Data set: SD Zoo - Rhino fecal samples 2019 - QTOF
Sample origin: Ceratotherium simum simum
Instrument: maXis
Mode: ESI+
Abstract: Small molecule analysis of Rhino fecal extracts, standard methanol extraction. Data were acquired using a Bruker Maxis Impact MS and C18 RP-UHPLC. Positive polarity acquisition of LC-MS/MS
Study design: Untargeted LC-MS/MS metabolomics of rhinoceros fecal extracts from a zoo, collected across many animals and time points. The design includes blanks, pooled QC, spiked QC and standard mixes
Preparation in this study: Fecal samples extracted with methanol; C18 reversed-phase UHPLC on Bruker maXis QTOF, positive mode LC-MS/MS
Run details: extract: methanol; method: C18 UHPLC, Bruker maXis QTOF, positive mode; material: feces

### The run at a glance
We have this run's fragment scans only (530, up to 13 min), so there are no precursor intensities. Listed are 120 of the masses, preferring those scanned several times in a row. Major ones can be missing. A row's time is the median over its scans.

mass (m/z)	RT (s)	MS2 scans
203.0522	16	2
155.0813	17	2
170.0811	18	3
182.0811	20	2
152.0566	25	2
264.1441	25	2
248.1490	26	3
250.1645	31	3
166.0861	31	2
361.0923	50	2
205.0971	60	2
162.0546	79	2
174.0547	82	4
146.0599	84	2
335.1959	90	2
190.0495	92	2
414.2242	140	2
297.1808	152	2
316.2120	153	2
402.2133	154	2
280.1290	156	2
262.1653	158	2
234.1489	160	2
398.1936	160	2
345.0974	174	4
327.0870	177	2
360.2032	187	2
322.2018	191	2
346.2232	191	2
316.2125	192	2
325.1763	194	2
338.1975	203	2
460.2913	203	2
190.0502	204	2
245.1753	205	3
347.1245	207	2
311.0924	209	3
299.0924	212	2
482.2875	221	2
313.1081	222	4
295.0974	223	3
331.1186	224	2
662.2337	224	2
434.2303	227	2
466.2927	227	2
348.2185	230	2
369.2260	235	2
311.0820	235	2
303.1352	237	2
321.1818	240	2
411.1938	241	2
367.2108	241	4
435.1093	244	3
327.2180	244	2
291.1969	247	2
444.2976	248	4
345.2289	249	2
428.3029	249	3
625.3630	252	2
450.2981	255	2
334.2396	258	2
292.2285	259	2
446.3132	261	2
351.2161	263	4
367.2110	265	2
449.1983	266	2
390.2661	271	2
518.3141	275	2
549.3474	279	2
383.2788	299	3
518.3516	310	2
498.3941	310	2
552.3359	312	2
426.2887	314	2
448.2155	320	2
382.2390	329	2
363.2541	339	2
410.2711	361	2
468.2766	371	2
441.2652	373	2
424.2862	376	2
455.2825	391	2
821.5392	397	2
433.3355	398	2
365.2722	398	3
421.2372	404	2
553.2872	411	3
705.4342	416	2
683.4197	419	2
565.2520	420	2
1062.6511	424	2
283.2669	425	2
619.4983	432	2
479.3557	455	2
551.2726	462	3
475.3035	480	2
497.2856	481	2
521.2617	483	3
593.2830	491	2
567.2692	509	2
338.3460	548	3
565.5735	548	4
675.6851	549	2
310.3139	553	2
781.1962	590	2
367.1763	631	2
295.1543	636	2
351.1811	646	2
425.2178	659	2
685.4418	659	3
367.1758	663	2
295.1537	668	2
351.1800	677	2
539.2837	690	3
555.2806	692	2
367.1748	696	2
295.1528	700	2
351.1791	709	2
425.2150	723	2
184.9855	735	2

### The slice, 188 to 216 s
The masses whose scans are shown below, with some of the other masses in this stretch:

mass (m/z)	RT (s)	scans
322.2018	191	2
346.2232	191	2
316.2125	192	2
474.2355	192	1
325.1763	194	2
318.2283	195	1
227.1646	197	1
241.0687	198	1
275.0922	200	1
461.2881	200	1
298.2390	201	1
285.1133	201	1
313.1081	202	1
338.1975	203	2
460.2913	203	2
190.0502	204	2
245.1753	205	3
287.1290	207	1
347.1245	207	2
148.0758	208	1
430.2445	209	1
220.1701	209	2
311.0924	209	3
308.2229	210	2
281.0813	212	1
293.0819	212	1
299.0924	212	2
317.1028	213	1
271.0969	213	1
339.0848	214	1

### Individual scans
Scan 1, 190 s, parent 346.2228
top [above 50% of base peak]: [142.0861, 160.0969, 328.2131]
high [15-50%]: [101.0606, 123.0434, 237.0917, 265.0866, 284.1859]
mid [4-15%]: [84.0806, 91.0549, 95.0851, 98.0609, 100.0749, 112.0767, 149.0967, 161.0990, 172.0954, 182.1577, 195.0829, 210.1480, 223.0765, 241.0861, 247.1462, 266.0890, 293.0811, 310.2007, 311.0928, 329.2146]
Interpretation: Tentative composition C17H32NO6+. This scan alone may not settle the call. (p = 0.81).
Annotated peaks: 328.2131 C17H30NO5+ | 310.2007 C17H28NO4+ | 284.1859 C15H26NO4+ | 210.1480 C12H20NO2+ | 172.0954 C8H14NO3+ | 160.0969 C7H14NO3+ | 149.0967 C10H13O+ | 142.0861 C7H12NO2+ | 123.0434 C7H7O2+ | 112.0767 C6H10NO+ | 101.0606 C5H9O2+ | 100.0749 C5H10NO+ | 98.0609 C5H8NO+ | 95.0851 C7H11+ | 91.0549 C7H7+ | 84.0806 C5H10N+

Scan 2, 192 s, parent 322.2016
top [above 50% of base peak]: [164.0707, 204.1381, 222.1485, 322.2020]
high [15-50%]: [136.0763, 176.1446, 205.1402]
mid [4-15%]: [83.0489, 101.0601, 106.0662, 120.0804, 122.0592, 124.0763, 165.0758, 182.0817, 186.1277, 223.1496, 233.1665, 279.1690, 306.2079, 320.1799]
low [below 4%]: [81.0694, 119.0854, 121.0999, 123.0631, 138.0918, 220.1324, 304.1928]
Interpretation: Composition C18H28NO4+; not identified further. (p = 0.99).
Annotated peaks: 322.2020 C18H28NO4+ (precursor) | 222.1485 C13H20NO2+ | 204.1381 C13H18NO+ | 186.1277 C13H16N+ | 182.0817 C9H12NO3+ | 176.1446 C12H18N+ | 164.0707 C9H10NO2+ | 136.0763 C8H10NO+ | 124.0763 C7H10NO+ | 122.0592 C7H8NO+ | 120.0804 C8H10N+ | 106.0662 C7H8N+ | 101.0601 C5H9O2+ | 83.0489 C5H7O+

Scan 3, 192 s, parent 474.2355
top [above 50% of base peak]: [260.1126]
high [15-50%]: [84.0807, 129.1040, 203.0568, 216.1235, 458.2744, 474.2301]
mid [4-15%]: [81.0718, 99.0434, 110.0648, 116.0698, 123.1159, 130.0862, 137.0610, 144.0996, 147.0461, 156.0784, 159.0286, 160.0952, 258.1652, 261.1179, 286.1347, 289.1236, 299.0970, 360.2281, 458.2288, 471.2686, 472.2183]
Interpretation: By mass alone: 116.0698 C5H10NO2+, 84.0807 C5H10N+. Commonly read as 84.0807 (lysine or pipecolate immonium), though other structures fit.

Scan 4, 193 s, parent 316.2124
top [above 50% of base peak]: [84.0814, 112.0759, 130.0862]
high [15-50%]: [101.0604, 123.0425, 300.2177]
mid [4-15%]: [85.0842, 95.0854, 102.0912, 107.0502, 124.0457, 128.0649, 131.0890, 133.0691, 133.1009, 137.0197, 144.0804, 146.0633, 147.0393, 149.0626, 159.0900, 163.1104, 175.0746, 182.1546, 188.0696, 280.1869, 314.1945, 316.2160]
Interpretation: Tentative composition C16H30NO5+. (p = 0.51).
Annotated peaks: 182.1546 C11H20NO+ | 163.1104 C11H15O+ | 144.0804 C10H10N+ | 133.1009 C10H13+ | 130.0862 C6H12NO2+ | 112.0759 C6H10NO+ | 107.0502 C7H7O+ | 102.0912 C5H12NO+ | 101.0604 C5H9O2+ | 95.0854 C7H11+ | 84.0814 C5H10N+

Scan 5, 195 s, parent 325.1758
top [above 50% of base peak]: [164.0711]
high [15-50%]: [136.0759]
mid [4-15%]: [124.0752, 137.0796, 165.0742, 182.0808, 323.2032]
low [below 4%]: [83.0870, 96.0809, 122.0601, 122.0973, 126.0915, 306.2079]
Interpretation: Ion C16H25N2O5+, likely [M+H]+ of C16H24N2O5; structure open. This scan alone may not settle the call. (p = 0.71).
Annotated peaks: 182.0808 C9H12NO3+ | 164.0711 C9H10NO2+ | 136.0759 C8H10NO+ | 124.0752 C7H10NO+

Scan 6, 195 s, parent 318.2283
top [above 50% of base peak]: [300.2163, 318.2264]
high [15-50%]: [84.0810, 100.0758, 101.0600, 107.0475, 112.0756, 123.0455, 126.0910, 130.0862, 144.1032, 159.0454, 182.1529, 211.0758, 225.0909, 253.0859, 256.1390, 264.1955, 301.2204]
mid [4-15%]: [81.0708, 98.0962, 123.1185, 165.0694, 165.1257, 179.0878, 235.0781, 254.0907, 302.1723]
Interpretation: Composition C16H32NO5+; not identified further. This scan alone may not settle the call.

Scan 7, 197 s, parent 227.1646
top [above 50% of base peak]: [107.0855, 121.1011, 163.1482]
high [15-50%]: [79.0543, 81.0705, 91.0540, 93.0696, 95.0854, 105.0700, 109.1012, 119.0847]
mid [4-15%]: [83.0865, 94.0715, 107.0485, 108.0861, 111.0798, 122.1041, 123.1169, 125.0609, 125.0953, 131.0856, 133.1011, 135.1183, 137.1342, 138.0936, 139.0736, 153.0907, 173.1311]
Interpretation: Composition C13H23O3+; not identified further. (p = 1.00).
Annotated peaks: 173.1311 C13H17+ | 163.1482 C12H19+ | 153.0907 C9H13O2+ | 133.1011 C10H13+ | 131.0856 C10H11+ | 125.0953 C8H13O+ | 125.0609 C7H9O2+ | 123.1169 C9H15+ | 121.1011 C9H13+ | 119.0847 C9H11+ | 111.0798 C7H11O+ | 109.1012 C8H13+ | 107.0855 C8H11+ | 107.0485 C7H7O+ | 105.0700 C8H9+ | 95.0854 C7H11+ | 93.0696 C7H9+ | 91.0540 C7H7+ | 83.0865 C6H11+ | 81.0705 C6H9+ | 79.0543 C6H7+

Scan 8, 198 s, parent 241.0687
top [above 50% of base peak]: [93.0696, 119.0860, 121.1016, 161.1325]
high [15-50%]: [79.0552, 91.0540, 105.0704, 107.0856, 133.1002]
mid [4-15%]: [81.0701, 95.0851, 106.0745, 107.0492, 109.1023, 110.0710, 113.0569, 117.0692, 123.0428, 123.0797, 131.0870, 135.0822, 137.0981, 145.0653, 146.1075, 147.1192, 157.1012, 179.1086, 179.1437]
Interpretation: By mass alone: 107.0856 C8H11+, 93.0696 C7H9+, 91.0540 C7H7+, 81.0701 C6H9+, 79.0552 C6H7+. Commonly read as 91.0540 (benzyl or tropylium), though other structures fit.

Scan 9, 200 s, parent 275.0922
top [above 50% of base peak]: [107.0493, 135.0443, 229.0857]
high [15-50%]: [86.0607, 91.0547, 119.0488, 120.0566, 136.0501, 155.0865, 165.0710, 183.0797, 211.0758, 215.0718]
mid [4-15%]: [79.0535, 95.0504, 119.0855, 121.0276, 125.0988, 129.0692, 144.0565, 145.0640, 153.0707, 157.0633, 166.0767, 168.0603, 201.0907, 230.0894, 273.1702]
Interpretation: Ion C15H15O5+, likely [M+H]+ of C15H14O5; structure open. (p = 0.96). Likely class: Stilbenes.
Structure candidates for C15H14O5 [M+H]+, most likely first: O=C(O)C(Cc1ccc(O)cc1)c1cc(O)cc(O)c1 (in silico) 6% | 3-(2,4-dihydroxyphenyl)-2-(4-hydroxyphenyl)propanoic acid, O=C(O)C(Cc1ccc(O)cc1O)c1ccc(O)cc1 3% | O=C(O)C(Cc1cccc(O)c1)c1cc(O)cc(O)c1 (in silico) 3% | something else 88%
Annotated peaks: 229.0857 C14H13O3+ | 215.0718 C13H11O3+ | 211.0758 C14H11O2+ | 201.0907 C13H13O2+ | 183.0797 C13H11O+ | 165.0710 C13H9+ | 157.0633 C11H9O+ | 155.0865 C12H11+ | 153.0707 C12H9+ | 145.0640 C10H9O+ | 135.0443 C8H7O2+ | 129.0692 C10H9+ | 121.0276 C7H5O2+ | 119.0855 C9H11+ | 119.0488 C8H7O+ | 107.0493 C7H7O+ | 95.0504 C6H7O+ | 91.0547 C7H7+ | 79.0535 C6H7+

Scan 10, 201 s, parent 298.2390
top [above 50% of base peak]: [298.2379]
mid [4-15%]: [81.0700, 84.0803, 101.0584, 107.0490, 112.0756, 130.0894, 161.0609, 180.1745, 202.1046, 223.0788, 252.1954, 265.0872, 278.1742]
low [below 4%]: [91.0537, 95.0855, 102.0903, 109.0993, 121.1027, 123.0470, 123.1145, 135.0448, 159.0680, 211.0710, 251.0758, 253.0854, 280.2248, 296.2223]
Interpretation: Tentative composition C17H32NO3+.

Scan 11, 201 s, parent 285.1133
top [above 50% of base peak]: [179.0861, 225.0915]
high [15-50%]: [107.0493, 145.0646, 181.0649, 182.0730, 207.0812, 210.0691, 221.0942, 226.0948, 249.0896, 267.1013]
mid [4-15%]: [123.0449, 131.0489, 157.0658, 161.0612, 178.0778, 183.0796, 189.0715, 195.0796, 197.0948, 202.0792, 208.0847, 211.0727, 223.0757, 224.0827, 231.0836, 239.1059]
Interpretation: Ion C17H17O4+, likely [M+H]+ of C17H16O4; structure open. (p = 0.75).
Annotated peaks: 267.1013 C17H15O3+ | 249.0896 C17H13O2+ | 239.1059 C16H15O2+ | 225.0915 C15H13O2+ | 223.0757 C15H11O2+ | 221.0942 C16H13O+ | 207.0812 C15H11O+ | 197.0948 C14H13O+ | 195.0796 C14H11O+ | 183.0796 C13H11O+ | 181.0649 C13H9O+ | 179.0861 C14H11+ | 157.0658 C11H9O+ | 145.0646 C10H9O+ | 131.0489 C9H7O+ | 123.0449 C7H7O2+ | 107.0493 C7H7O+

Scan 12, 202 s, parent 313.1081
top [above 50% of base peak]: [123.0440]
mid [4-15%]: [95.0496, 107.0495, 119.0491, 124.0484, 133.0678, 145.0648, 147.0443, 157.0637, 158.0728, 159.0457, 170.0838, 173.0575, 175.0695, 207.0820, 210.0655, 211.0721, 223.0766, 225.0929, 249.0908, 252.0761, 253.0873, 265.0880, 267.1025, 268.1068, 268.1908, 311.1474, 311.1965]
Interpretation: Ion C18H17O5+, likely [M+H]+ of C18H16O5; structure open. (p = 0.82).
Annotated peaks: 267.1025 C17H15O3+ | 265.0880 C17H13O3+ | 253.0873 C16H13O3+ | 249.0908 C17H13O2+ | 223.0766 C15H11O2+ | 207.0820 C15H11O+ | 157.0637 C11H9O+ | 147.0443 C9H7O2+ | 145.0648 C10H9O+ | 123.0440 C7H7O2+ | 119.0491 C8H7O+ | 107.0495 C7H7O+ | 95.0496 C6H7O+

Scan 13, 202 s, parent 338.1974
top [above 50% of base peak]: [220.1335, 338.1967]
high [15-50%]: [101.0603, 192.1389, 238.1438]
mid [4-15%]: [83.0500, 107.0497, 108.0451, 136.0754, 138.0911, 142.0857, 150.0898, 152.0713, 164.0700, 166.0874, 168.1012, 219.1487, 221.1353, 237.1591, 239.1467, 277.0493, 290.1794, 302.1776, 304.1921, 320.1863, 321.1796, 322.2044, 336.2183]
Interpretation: Ion C18H28NO5+, likely [M+H]+ of C18H27NO5; structure open. (p = 0.81).
Annotated peaks: 338.1967 C18H28NO5+ (precursor) | 320.1863 C18H26NO4+ | 302.1776 C18H24NO3+ | 238.1438 C13H20NO3+ | 220.1335 C13H18NO2+ | 192.1389 C12H18NO+ | 168.1012 C9H14NO2+ | 166.0874 C9H12NO2+ | 164.0700 C9H10NO2+ | 152.0713 C8H10NO2+ | 142.0857 C7H12NO2+ | 138.0911 C8H12NO+ | 136.0754 C8H10NO+ | 108.0451 C6H6NO+ | 107.0497 C7H7O+ | 101.0603 C5H9O2+ | 83.0500 C5H7O+

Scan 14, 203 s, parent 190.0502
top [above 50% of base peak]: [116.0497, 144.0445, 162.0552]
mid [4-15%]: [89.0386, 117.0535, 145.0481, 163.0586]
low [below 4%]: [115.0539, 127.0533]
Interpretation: [M+H]+ of Kynurenic acid (C10H7NO3); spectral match. O=C(O)c1cc(O)c2ccccc2n1.
Annotated peaks: 162.0552 C9H8NO2+ | 144.0445 C9H6NO+ | 116.0497 C8H6N+ | 89.0386 C7H5+

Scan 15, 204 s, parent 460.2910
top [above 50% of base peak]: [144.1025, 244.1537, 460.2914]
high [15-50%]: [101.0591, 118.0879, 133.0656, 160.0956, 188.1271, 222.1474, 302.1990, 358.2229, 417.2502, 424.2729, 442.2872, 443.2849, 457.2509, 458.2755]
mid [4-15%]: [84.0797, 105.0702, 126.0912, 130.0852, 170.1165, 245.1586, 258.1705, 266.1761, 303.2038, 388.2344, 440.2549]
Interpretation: By mass alone: 105.0702 C8H9+, 84.0797 C5H10N+.

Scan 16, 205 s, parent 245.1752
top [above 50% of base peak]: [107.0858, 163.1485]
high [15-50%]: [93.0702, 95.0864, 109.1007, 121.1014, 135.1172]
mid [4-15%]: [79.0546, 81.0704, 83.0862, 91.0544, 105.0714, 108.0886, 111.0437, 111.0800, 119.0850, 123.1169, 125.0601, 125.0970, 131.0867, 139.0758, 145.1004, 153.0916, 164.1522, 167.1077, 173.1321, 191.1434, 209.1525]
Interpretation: Ion C13H25O4+, likely [M+H]+ of C13H24O4; structure open. (p = 0.95). Likely class: Prenol lipids.
Annotated peaks: 209.1525 C13H21O2+ | 191.1434 C13H19O+ | 173.1321 C13H17+ | 167.1077 C10H15O2+ | 163.1485 C12H19+ | 145.1004 C11H13+ | 135.1172 C10H15+ | 131.0867 C10H11+ | 125.0970 C8H13O+ | 125.0601 C7H9O2+ | 123.1169 C9H15+ | 121.1014 C9H13+ | 119.0850 C9H11+ | 111.0800 C7H11O+ | 111.0437 C6H7O2+ | 109.1007 C8H13+ | 107.0858 C8H11+ | 95.0864 C7H11+ | 93.0702 C7H9+ | 91.0544 C7H7+ | 83.0862 C6H11+ | 81.0704 C6H9+ | 79.0546 C6H7+

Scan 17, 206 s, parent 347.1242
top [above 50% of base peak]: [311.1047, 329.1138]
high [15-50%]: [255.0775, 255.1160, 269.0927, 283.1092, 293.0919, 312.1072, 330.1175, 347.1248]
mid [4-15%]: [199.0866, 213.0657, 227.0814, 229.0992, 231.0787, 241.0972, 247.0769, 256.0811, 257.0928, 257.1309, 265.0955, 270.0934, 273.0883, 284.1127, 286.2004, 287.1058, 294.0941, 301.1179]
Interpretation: Ion C17H19N2O6+, likely [M+H]+ of C17H18N2O6; structure open. (p = 0.94).
Annotated peaks: 347.1248 C17H19N2O6+ (precursor) | 329.1138 C17H17N2O5+ | 311.1047 C17H15N2O4+ | 301.1179 C16H17N2O4+ | 293.0919 C17H13N2O3+ | 283.1092 C16H15N2O3+ | 273.0883 C14H13N2O4+ | 269.0927 C15H13N2O3+ | 265.0955 C16H13N2O2+ | 257.0928 C14H13N2O3+ | 255.0775 C14H11N2O3+ | 241.0972 C14H13N2O2+ | 227.0814 C13H11N2O2+ | 213.0657 C12H9N2O2+ | 199.0866 C12H11N2O+

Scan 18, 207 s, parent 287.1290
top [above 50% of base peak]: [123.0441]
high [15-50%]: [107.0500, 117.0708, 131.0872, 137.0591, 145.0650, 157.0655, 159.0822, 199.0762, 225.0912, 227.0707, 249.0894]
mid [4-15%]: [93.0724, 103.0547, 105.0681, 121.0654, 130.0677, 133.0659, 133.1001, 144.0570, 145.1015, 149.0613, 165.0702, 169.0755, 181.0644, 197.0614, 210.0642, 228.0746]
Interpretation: Tentative composition C17H19O4+. This scan alone may not settle the call. (p = 0.77).
Annotated peaks: 227.0707 C14H11O3+ | 225.0912 C15H13O2+ | 199.0762 C13H11O2+ | 181.0644 C13H9O+ | 165.0702 C13H9+ | 157.0655 C11H9O+ | 145.1015 C11H13+ | 145.0650 C10H9O+ | 137.0591 C8H9O2+ | 133.1001 C10H13+ | 133.0659 C9H9O+ | 123.0441 C7H7O2+ | 121.0654 C8H9O+ | 117.0708 C9H9+ | 107.0500 C7H7O+ | 103.0547 C8H7+

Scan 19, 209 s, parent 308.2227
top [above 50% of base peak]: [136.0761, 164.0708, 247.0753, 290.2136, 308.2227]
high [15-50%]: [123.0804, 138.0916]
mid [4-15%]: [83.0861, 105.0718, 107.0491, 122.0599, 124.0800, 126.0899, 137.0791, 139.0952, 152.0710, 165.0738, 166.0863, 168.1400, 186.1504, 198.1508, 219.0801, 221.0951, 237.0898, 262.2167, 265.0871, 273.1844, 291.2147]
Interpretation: Ion C18H30NO3+, likely [M+H]+ of C18H29NO3; structure open. (p = 0.77).
Annotated peaks: 308.2227 C18H30NO3+ (precursor) | 290.2136 C18H28NO2+ | 273.1844 C18H25O2+ | 262.2167 C17H28NO+ | 186.1504 C10H20NO2+ | 166.0863 C9H12NO2+ | 164.0708 C9H10NO2+ | 152.0710 C8H10NO2+ | 138.0916 C8H12NO+ | 136.0761 C8H10NO+ | 126.0899 C7H12NO+ | 123.0804 C8H11O+ | 122.0599 C7H8NO+ | 107.0491 C7H7O+ | 83.0861 C6H11+

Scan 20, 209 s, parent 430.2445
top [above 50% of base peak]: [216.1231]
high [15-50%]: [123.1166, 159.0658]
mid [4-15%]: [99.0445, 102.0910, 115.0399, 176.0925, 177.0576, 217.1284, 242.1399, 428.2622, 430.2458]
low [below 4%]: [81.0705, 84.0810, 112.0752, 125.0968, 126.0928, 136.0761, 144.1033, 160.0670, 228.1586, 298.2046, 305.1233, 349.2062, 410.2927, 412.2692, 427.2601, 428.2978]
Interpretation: [M+H]+ of C21H35NO8, probably COC(=O)CCC(=O)OCCN1C(C)(C)CC(OC(=O)CCC(=O)OC)CC1(C)C. (p = 0.76).
Structure candidates for C21H35NO8 [M+H]+, most likely first: COC(=O)CCC(=O)OCCN1C(C)(C)CC(OC(=O)CCC(=O)OC)CC1(C)C 76% | something else 24%
Annotated peaks: 430.2458 C21H36NO8+ (precursor) | 242.1399 C12H20NO4+ | 216.1231 C10H18NO4+ | 176.0925 C7H14NO4+ | 159.0658 C7H11O4+ (piece *CCOC(=O)CCC(=O)OC) | 123.1166 C9H15+ | 115.0399 C5H7O3+ (piece *C(=O)CCC(=O)OC) | 102.0910 C5H12NO+ | 99.0445 C5H7O2+

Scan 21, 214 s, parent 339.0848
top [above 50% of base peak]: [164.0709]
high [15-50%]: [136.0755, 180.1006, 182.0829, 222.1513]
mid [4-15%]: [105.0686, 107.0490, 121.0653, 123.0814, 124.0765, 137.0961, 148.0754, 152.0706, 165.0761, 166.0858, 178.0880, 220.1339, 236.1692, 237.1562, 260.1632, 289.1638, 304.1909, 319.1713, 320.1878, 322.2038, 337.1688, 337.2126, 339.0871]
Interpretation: Composition C17H16NaO6+; not identified further. This ion alone may not settle the call. Much of the strong signal is not assigned to this ion.

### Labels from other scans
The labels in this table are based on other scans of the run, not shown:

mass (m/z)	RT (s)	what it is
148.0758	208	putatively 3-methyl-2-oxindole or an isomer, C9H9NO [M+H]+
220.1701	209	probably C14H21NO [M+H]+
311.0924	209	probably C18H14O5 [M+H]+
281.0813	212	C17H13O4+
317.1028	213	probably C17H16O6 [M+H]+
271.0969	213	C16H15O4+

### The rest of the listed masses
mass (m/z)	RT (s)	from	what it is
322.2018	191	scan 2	C18H28NO4+
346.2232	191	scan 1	tentatively C17H32NO6+
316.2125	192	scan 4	tentatively C16H30NO5+
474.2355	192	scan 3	unknown
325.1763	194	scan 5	probably C16H24N2O5 [M+H]+
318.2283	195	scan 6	probably C16H32NO5+
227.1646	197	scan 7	C13H23O3+
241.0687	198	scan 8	unknown
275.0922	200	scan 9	probably C15H14O5 [M+H]+
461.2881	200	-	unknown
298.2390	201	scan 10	tentatively C17H32NO3+
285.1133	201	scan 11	probably C17H16O4 [M+H]+
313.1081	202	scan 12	probably C18H16O5 [M+H]+
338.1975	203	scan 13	probably C18H27NO5 [M+H]+
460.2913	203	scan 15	unknown
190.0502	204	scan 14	putatively Kynurenic acid, C10H7NO3 [M+H]+
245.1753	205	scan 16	probably C13H24O4 [M+H]+
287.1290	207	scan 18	tentatively C17H19O4+
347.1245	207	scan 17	probably C17H18N2O6 [M+H]+
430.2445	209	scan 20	likely COC(=O)CCC(=O)OCCN1C(C)(C)CC(OC(=O)CCC(=O)OC)CC1(C)C, C21H35NO8 [M+H]+, usually a lab contaminant
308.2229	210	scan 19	probably C18H29NO3 [M+H]+
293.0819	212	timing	probably [M+H-H2O]+ of the molecule that gives 311.0924 (C18H14O5)
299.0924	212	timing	probably [M+H-H2O]+ of the molecule that gives 317.1028 (C17H16O6)
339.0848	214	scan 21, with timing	probably [M+Na]+ of the molecule that gives 317.1028 (C17H16O6)

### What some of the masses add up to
- At 209 s, 2 masses probably come from one molecule, C18H14O5: 311.0924 [M+H]+ and 293.0819 [M+H-H2O]+.
- At 213 s, 3 masses probably come from one molecule, C17H16O6: 317.1028 [M+H]+, 339.0848 [M+Na]+ and 299.0924 [M+H-H2O]+.